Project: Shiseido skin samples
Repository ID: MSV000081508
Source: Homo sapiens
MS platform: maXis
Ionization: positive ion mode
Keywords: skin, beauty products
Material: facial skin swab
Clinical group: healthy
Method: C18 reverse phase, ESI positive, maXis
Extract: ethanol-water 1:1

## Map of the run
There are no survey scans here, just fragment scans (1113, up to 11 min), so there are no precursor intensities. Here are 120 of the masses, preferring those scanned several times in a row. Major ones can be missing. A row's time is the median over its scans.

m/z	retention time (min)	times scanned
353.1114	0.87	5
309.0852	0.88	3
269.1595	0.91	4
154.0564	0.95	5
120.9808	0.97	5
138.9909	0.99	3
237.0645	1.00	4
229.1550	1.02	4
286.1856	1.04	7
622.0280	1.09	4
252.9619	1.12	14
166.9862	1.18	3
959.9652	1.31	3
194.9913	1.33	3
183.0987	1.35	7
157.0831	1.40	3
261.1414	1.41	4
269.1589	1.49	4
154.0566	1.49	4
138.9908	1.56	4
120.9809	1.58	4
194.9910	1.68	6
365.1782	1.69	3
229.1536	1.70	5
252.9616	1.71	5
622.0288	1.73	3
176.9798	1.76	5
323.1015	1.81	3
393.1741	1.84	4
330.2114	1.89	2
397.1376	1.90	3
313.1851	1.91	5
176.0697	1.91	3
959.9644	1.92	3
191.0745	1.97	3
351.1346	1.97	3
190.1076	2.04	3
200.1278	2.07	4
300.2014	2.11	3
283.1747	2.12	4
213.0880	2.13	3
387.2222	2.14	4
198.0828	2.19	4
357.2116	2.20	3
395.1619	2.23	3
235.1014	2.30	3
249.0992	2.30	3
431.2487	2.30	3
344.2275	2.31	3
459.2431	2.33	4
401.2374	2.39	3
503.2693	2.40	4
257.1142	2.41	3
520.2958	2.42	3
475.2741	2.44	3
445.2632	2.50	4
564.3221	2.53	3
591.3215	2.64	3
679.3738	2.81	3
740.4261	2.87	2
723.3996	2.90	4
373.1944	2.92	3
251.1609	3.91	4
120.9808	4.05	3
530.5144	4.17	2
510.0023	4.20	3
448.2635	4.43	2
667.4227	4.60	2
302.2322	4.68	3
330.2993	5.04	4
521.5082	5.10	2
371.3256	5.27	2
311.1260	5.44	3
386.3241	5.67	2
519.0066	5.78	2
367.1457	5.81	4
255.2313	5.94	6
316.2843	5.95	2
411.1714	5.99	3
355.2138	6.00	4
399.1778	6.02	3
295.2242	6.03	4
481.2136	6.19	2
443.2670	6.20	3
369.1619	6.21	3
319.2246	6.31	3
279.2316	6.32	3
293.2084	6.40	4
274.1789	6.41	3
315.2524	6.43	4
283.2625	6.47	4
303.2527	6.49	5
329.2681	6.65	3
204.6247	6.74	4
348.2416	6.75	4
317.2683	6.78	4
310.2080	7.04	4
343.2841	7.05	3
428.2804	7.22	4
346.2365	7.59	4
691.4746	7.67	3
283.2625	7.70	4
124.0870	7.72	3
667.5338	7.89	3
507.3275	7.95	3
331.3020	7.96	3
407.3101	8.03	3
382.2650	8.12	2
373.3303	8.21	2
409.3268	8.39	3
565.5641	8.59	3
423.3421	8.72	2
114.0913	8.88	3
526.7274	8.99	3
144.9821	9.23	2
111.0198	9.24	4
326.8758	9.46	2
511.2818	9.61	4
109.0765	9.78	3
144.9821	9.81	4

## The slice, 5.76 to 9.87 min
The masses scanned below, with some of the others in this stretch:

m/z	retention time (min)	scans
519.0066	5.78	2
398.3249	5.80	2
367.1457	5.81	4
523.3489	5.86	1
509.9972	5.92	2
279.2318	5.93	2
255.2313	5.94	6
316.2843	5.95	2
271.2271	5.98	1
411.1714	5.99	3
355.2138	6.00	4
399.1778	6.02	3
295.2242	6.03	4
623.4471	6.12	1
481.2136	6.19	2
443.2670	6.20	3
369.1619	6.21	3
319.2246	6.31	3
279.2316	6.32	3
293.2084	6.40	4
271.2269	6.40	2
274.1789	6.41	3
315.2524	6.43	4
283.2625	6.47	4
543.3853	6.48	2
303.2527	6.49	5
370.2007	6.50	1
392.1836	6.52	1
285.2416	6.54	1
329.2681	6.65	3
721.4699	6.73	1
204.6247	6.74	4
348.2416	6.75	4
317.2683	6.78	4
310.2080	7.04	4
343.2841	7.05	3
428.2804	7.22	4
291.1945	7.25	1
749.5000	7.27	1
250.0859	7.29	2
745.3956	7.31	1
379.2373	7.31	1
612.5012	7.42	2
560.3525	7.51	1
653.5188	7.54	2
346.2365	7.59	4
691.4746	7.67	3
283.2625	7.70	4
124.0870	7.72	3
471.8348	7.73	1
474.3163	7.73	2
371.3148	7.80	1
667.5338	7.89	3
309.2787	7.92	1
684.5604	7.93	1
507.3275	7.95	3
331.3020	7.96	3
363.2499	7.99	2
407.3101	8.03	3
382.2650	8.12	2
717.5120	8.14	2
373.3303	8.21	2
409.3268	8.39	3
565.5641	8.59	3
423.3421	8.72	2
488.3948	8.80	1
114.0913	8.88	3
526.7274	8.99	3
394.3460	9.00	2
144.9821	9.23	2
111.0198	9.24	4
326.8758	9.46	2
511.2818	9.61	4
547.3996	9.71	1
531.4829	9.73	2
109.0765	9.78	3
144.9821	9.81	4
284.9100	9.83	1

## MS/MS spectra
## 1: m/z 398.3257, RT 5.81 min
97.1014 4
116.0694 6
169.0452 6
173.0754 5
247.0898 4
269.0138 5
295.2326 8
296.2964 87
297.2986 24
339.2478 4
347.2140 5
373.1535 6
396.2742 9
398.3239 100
Low-mass fragments fit 116.0694 C5H10NO2+, 97.1014 C7H13+. Ranked ion formulas (unconfirmed): C23H44NO4+ 0.15. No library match.

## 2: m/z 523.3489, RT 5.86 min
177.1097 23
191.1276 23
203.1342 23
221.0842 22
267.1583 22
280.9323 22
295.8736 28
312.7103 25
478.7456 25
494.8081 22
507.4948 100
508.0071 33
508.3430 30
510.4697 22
No formula scored well. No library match.

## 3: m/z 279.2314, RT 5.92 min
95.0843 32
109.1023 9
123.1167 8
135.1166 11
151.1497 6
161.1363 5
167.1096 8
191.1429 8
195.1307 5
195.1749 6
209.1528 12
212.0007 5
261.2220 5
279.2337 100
Ion formula C18H31O2+; adduct and structure open. (p = 0.97).
Fragment ions: m/z 279.2337 C18H31O2+ precursor | m/z 261.2220 C18H29O+ loss of H2O | m/z 209.1528 C13H21O2+ loss of C5H10 | m/z 195.1749 C13H23O+ loss of C5H8O | m/z 191.1429 C13H19O+ loss of C5H12O | m/z 151.1497 C11H19+ | m/z 135.1166 C10H15+ | m/z 123.1167 C9H15+ | m/z 109.1023 C8H13+ | m/z 95.0843 C7H11+

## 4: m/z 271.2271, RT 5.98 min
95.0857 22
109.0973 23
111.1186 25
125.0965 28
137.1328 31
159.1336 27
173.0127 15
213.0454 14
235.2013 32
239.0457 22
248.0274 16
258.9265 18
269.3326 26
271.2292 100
Best ion formula, uncertain: C16H31O3+. This ion alone may not settle the call.

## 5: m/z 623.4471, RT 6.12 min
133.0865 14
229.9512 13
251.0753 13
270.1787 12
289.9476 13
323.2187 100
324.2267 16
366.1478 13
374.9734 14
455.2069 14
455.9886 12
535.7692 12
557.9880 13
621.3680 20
Ion formula C34H64NaO8+; adduct and structure open. This ion alone may not settle the call.

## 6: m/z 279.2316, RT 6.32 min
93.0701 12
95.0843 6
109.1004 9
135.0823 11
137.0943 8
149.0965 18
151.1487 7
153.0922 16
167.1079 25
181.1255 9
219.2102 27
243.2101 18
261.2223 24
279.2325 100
Ion formula C18H31O2+; adduct and structure open. (p = 1.00). Class: Fatty Acyls.
Fragment ions: m/z 279.2325 C18H31O2+ precursor | m/z 261.2223 C18H29O+ loss of H2O | m/z 243.2101 C18H27+ loss of 2 H2O | m/z 219.2102 C16H27+ loss of C2H4O2 | m/z 167.1079 C10H15O2+ | m/z 153.0922 C9H13O2+ | m/z 151.1487 C11H19+ | m/z 149.0965 C10H13O+ | m/z 135.0823 C9H11O+ | m/z 109.1004 C8H13+ | m/z 95.0843 C7H11+ | m/z 93.0701 C7H9+

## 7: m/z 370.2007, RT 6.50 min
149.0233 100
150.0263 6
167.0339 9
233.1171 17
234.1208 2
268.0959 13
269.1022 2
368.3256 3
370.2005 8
Ion formula C22H28NO4+; adduct and structure open. (p = 0.98). Class: Benzene and substituted derivatives.
Fragment ions: m/z 370.2005 C22H28NO4+ precursor | m/z 268.0959 C16H14NO3+ | m/z 233.1171 C14H17O3+ | m/z 167.0339 C8H7O4+ | m/z 149.0233 C8H5O3+

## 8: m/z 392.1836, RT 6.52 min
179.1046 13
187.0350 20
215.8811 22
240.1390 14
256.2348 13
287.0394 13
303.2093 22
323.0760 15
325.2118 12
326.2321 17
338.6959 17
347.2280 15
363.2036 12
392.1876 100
Ion formula C22H27NNaO4+; adduct and structure open. This ion alone may not settle the call.

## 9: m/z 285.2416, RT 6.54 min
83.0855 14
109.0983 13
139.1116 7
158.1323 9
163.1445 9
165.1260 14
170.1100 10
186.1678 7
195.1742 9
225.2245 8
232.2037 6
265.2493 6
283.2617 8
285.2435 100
Best ion formula, uncertain: C17H33O3+. A better scan would help confirm this.

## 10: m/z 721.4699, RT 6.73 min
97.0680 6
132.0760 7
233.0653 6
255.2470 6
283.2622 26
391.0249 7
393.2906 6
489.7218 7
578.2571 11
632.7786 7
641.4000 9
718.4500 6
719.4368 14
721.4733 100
Best ion formula, uncertain: C35H70NaO13+. This ion alone may not settle the call.

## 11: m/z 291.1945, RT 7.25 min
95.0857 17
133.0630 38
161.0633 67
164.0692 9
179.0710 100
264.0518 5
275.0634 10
Octinoxate, CCCCC(CC)COC(=O)C=Cc1ccc(OC)cc1; C18H26O3, [M+H]+. No standard was run. (p = 0.95). Class: Cinnamic acids and derivatives.
Fragment ions: m/z 179.0710 C10H11O3+ (piece *OC(=O)C=Cc1ccc(OC)cc1) | m/z 133.0630 C9H9O+ (piece *C=Cc1ccc(OC)cc1) | m/z 95.0857 C7H11+
Structure candidates for C18H26O3 [M+H]+, most likely first: Octinoxate, CCCCC(CC)COC(=O)C=Cc1ccc(OC)cc1, p=95% | something else, p=5%

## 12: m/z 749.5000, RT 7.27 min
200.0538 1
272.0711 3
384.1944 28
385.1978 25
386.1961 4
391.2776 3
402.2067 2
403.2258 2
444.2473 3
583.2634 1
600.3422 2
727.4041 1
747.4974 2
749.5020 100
Best ion formula, uncertain: C37H74NaO13+. This ion alone may not settle the call.

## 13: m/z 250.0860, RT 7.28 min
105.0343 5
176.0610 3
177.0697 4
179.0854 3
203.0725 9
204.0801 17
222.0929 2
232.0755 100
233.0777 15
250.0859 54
Tentatively 2-Cyano-3,3-diphenylacrylic acid, N#CC(C(=O)O)=C(c1ccccc1)c1ccccc1 (C16H11NO2, [M+H]+). (p = 0.66).
Fragment ions: m/z 250.0859 C16H12NO2+ precursor | m/z 232.0755 C16H10NO+ loss of H2O | m/z 204.0801 C15H10N+ loss of CH2O2 | m/z 105.0343 C7H5O+
Structure candidates for C16H11NO2 [M+H]+, most likely first: 2-Cyano-3,3-diphenylacrylic acid, N#CC(C(=O)O)=C(c1ccccc1)c1ccccc1, p=66% | something else, p=34%

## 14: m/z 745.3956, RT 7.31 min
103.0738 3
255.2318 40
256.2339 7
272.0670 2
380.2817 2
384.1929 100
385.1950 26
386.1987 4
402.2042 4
Ion formula C48H54N2NaO4+; adduct and structure open. (p = 0.92). Class: Benzene and substituted derivatives.
Fragment ions: m/z 255.2318 C16H31O2+

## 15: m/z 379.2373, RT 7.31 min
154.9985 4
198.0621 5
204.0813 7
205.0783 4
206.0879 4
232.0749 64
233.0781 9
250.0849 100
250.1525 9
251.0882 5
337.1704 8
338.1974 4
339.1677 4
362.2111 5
Tentatively Octocrylene, CCCCC(CC)COC(=O)C(C#N)=C(c1ccccc1)c1ccccc1 (C24H27NO2, [M+NH4]+). (p = 0.52). Class: Benzene and substituted derivatives. A better scan would help confirm this.
Fragment ions: m/z 362.2111 C24H28NO2+ loss of NH3 | m/z 250.0849 C16H12NO2+ | m/z 205.0783 C14H9N2+ | m/z 204.0813 C15H10N+
Structure candidates for C24H27NO2 [M+NH4]+, most likely first: Octocrylene, CCCCC(CC)COC(=O)C(C#N)=C(c1ccccc1)c1ccccc1, p=52% | something else, p=48%

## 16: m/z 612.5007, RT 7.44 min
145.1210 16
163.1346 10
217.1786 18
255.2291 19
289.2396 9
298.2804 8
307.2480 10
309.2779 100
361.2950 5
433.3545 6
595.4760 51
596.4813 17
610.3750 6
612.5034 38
Losses from the precursor: NH3 to 595.4760. No formula scored well. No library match.

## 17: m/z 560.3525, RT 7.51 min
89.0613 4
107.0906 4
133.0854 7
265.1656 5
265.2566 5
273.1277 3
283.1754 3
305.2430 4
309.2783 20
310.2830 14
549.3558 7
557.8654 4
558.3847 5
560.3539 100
Low-mass fragments fit 89.0613 C4H9O2+. Possible markers: 89.0613 (polyethylene glycol unit). No formula scored well. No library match.

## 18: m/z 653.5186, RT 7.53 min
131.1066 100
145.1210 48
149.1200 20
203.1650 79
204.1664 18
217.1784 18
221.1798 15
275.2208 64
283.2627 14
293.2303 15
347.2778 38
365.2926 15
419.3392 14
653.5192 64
Best ion formula, uncertain: C35H73O10+. (p = 0.51).
Fragment ions: m/z 653.5192 C35H73O10+ precursor | m/z 419.3392 C23H47O6+ | m/z 365.2926 C19H41O6+ | m/z 293.2303 C15H33O5+ | m/z 283.2627 C18H35O2+ | m/z 275.2208 C15H31O4+ | m/z 217.1784 C12H25O3+ | m/z 203.1650 C11H23O3+ | m/z 145.1210 C8H17O2+ | m/z 131.1066 C7H15O2+

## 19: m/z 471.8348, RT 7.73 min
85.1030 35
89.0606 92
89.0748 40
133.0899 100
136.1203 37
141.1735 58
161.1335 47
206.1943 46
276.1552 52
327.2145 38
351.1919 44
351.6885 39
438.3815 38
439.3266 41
Low-mass fragments fit 89.0606 C4H9O2+, 85.1030 C6H13+. Possible markers: 89.0606 (polyethylene glycol unit). No formula scored well. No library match.

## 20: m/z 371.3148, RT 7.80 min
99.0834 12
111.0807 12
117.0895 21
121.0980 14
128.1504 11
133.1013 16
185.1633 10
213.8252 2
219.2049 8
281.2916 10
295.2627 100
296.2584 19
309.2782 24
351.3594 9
Ranked ion formulas (unconfirmed): C22H43O4+ 0.59. If right, neutral C22H42O4, [M+H]+. Assuming C22H43O4+: peaks explained: 309.2782 C20H37O2+, 295.2627 C19H35O2+, 133.1013 C10H13+, 117.0895 C6H13O2+, 111.0807 C7H11O+. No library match.

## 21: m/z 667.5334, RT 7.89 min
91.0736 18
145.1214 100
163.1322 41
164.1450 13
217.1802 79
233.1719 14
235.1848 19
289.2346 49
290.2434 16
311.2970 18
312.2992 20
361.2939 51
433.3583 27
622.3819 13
Low-mass fragments fit 164.1450 C11H18N+, 163.1322 C8H19O3+, 91.0736 C4H11O2+. No formula scored well. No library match.

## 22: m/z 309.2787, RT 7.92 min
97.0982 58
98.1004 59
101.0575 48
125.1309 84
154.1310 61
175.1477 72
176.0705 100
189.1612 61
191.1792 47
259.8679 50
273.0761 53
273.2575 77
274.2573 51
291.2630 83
Best ion formula, uncertain: C20H37O2+. Some main peaks are unassigned, so the spectrum may be mixed.

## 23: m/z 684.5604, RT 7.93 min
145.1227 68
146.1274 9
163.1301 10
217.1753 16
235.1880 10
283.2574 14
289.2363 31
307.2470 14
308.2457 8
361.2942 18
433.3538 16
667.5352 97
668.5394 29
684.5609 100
Losses from the precursor: NH3 to 667.5352. No formula scored well. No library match.

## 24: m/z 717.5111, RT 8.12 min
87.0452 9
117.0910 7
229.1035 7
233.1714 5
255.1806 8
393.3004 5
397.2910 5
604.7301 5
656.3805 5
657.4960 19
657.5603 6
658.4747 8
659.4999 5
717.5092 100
Losses from the precursor: C2H4O2 to 657.4960. Low-mass fragments fit 87.0452 C4H7O2+. No formula scored well. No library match.

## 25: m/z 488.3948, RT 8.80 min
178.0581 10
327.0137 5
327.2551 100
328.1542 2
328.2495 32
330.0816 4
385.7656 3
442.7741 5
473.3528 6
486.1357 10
Ion formula C27H54NO6+; adduct and structure open. (p = 0.97). Class: Glycerolipids.
Fragment ions: m/z 328.2495 C18H34NO4+ | m/z 327.2551 C19H35O4+

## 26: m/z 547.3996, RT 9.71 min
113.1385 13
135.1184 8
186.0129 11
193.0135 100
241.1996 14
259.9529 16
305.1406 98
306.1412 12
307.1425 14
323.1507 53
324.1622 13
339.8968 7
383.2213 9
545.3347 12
Likely formula C33H54O6 ([M+H]+, ion C33H55O6+). (p = 0.96). Class: Benzene and substituted derivatives.
Fragment ions: m/z 323.1507 C17H23O6+ | m/z 305.1406 C17H21O5+ | m/z 193.0135 C9H5O5+ | m/z 135.1184 C10H15+
Structure candidates for C33H54O6 [M+H]+, most likely first: trioctyl benzene-1,2,4-tricarboxylate, CCCCCCCCOC(=O)c1ccc(C(=O)OCCCCCCCC)c(C(=O)OCCCCCCCC)c1, p=34% | Tris(2-ethylhexyl)trimellitate, CCCCC(CC)COC(=O)c1ccc(C(=O)OCC(CC)CCCC)c(C(=O)OCC(CC)CCCC)c1, p=31% | something else, p=35%

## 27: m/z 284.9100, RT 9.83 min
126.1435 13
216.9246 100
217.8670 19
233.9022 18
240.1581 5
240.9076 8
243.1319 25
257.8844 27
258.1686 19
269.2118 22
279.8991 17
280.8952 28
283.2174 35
Likely inorganic or metal-containing ion. A better scan would help confirm this. (p = 0.75)

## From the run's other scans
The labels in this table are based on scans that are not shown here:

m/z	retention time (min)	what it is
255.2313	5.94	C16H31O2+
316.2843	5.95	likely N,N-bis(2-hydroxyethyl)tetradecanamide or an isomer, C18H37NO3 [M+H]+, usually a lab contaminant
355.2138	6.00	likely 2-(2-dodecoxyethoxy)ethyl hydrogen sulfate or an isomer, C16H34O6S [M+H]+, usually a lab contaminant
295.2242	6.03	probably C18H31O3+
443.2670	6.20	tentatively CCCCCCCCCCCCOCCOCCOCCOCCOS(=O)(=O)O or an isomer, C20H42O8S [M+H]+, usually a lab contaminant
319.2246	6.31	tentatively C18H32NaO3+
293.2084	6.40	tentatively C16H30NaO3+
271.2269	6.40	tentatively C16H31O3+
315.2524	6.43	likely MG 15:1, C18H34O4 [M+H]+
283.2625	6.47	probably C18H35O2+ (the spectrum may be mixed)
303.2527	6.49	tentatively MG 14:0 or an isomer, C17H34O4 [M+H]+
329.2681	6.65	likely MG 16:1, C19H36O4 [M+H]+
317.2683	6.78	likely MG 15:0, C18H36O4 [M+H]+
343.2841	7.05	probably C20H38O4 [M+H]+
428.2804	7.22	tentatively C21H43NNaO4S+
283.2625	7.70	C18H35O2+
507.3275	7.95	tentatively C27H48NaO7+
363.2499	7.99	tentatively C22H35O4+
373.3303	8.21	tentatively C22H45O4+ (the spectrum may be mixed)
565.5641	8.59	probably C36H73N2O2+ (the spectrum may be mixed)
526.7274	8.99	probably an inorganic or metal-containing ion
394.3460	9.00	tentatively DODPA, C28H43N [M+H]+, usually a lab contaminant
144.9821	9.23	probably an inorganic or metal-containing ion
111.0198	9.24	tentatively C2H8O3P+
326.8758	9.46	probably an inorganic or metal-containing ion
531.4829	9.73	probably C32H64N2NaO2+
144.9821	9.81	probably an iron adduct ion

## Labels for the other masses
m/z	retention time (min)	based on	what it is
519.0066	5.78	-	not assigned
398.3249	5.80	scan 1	not assigned
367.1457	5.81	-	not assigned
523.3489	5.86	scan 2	not assigned
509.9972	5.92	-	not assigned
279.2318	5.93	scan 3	C18H31O2+
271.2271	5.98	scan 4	tentatively C16H31O3+
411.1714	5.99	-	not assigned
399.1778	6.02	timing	probably [M+2Na-H]+ of the molecule that gives 355.2138 (likely 2-(2-dodecoxyethoxy)ethyl hydrogen sulfate or an isomer), usually a lab contaminant
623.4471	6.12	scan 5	probably C34H64NaO8+
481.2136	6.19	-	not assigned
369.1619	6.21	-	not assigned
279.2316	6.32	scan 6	C18H31O2+
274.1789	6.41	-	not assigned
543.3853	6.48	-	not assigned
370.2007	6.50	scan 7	C22H28NO4+
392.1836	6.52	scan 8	probably C22H27NNaO4+
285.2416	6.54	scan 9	tentatively C17H33O3+
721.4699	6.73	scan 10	tentatively C35H70NaO13+
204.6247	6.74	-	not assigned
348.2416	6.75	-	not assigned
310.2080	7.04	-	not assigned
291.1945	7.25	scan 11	Octinoxate, C18H26O3 [M+H]+, usually a lab contaminant
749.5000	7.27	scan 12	tentatively C37H74NaO13+
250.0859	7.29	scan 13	tentatively 2-Cyano-3,3-diphenylacrylic acid, C16H11NO2 [M+H]+
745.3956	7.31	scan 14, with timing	probably [2M+Na]+ of the molecule that gives 379.2373 (tentatively Octocrylene), usually a lab contaminant
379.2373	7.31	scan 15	tentatively Octocrylene, C24H27NO2 [M+NH4]+, usually a lab contaminant
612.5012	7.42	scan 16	not assigned
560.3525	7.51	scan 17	not assigned
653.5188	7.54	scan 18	tentatively C35H73O10+
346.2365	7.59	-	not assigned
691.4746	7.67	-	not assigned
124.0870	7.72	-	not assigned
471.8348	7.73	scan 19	not assigned
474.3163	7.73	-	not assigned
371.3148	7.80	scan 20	not assigned
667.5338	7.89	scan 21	not assigned
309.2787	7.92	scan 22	tentatively C20H37O2+ (the spectrum may be mixed)
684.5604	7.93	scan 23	not assigned
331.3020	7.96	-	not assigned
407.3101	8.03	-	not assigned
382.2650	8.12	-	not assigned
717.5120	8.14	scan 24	not assigned
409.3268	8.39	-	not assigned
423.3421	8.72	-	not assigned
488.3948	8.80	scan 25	C27H54NO6+
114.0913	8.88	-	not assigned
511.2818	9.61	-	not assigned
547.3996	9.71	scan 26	probably C33H54O6 [M+H]+
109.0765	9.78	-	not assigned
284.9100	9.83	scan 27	probably an inorganic or metal-containing ion

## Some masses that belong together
- At 6.00 min, 2 masses probably come from one molecule, likely 2-(2-dodecoxyethoxy)ethyl hydrogen sulfate or an isomer (C16H34O6S), usually a lab contaminant: 355.2138 [M+H]+ and 399.1778 [M+2Na-H]+.
- At 7.31 min, 2 masses probably come from one molecule, tentatively Octocrylene (C24H27NO2), usually a lab contaminant: 379.2373 [M+NH4]+ and 745.3956 [2M+Na]+.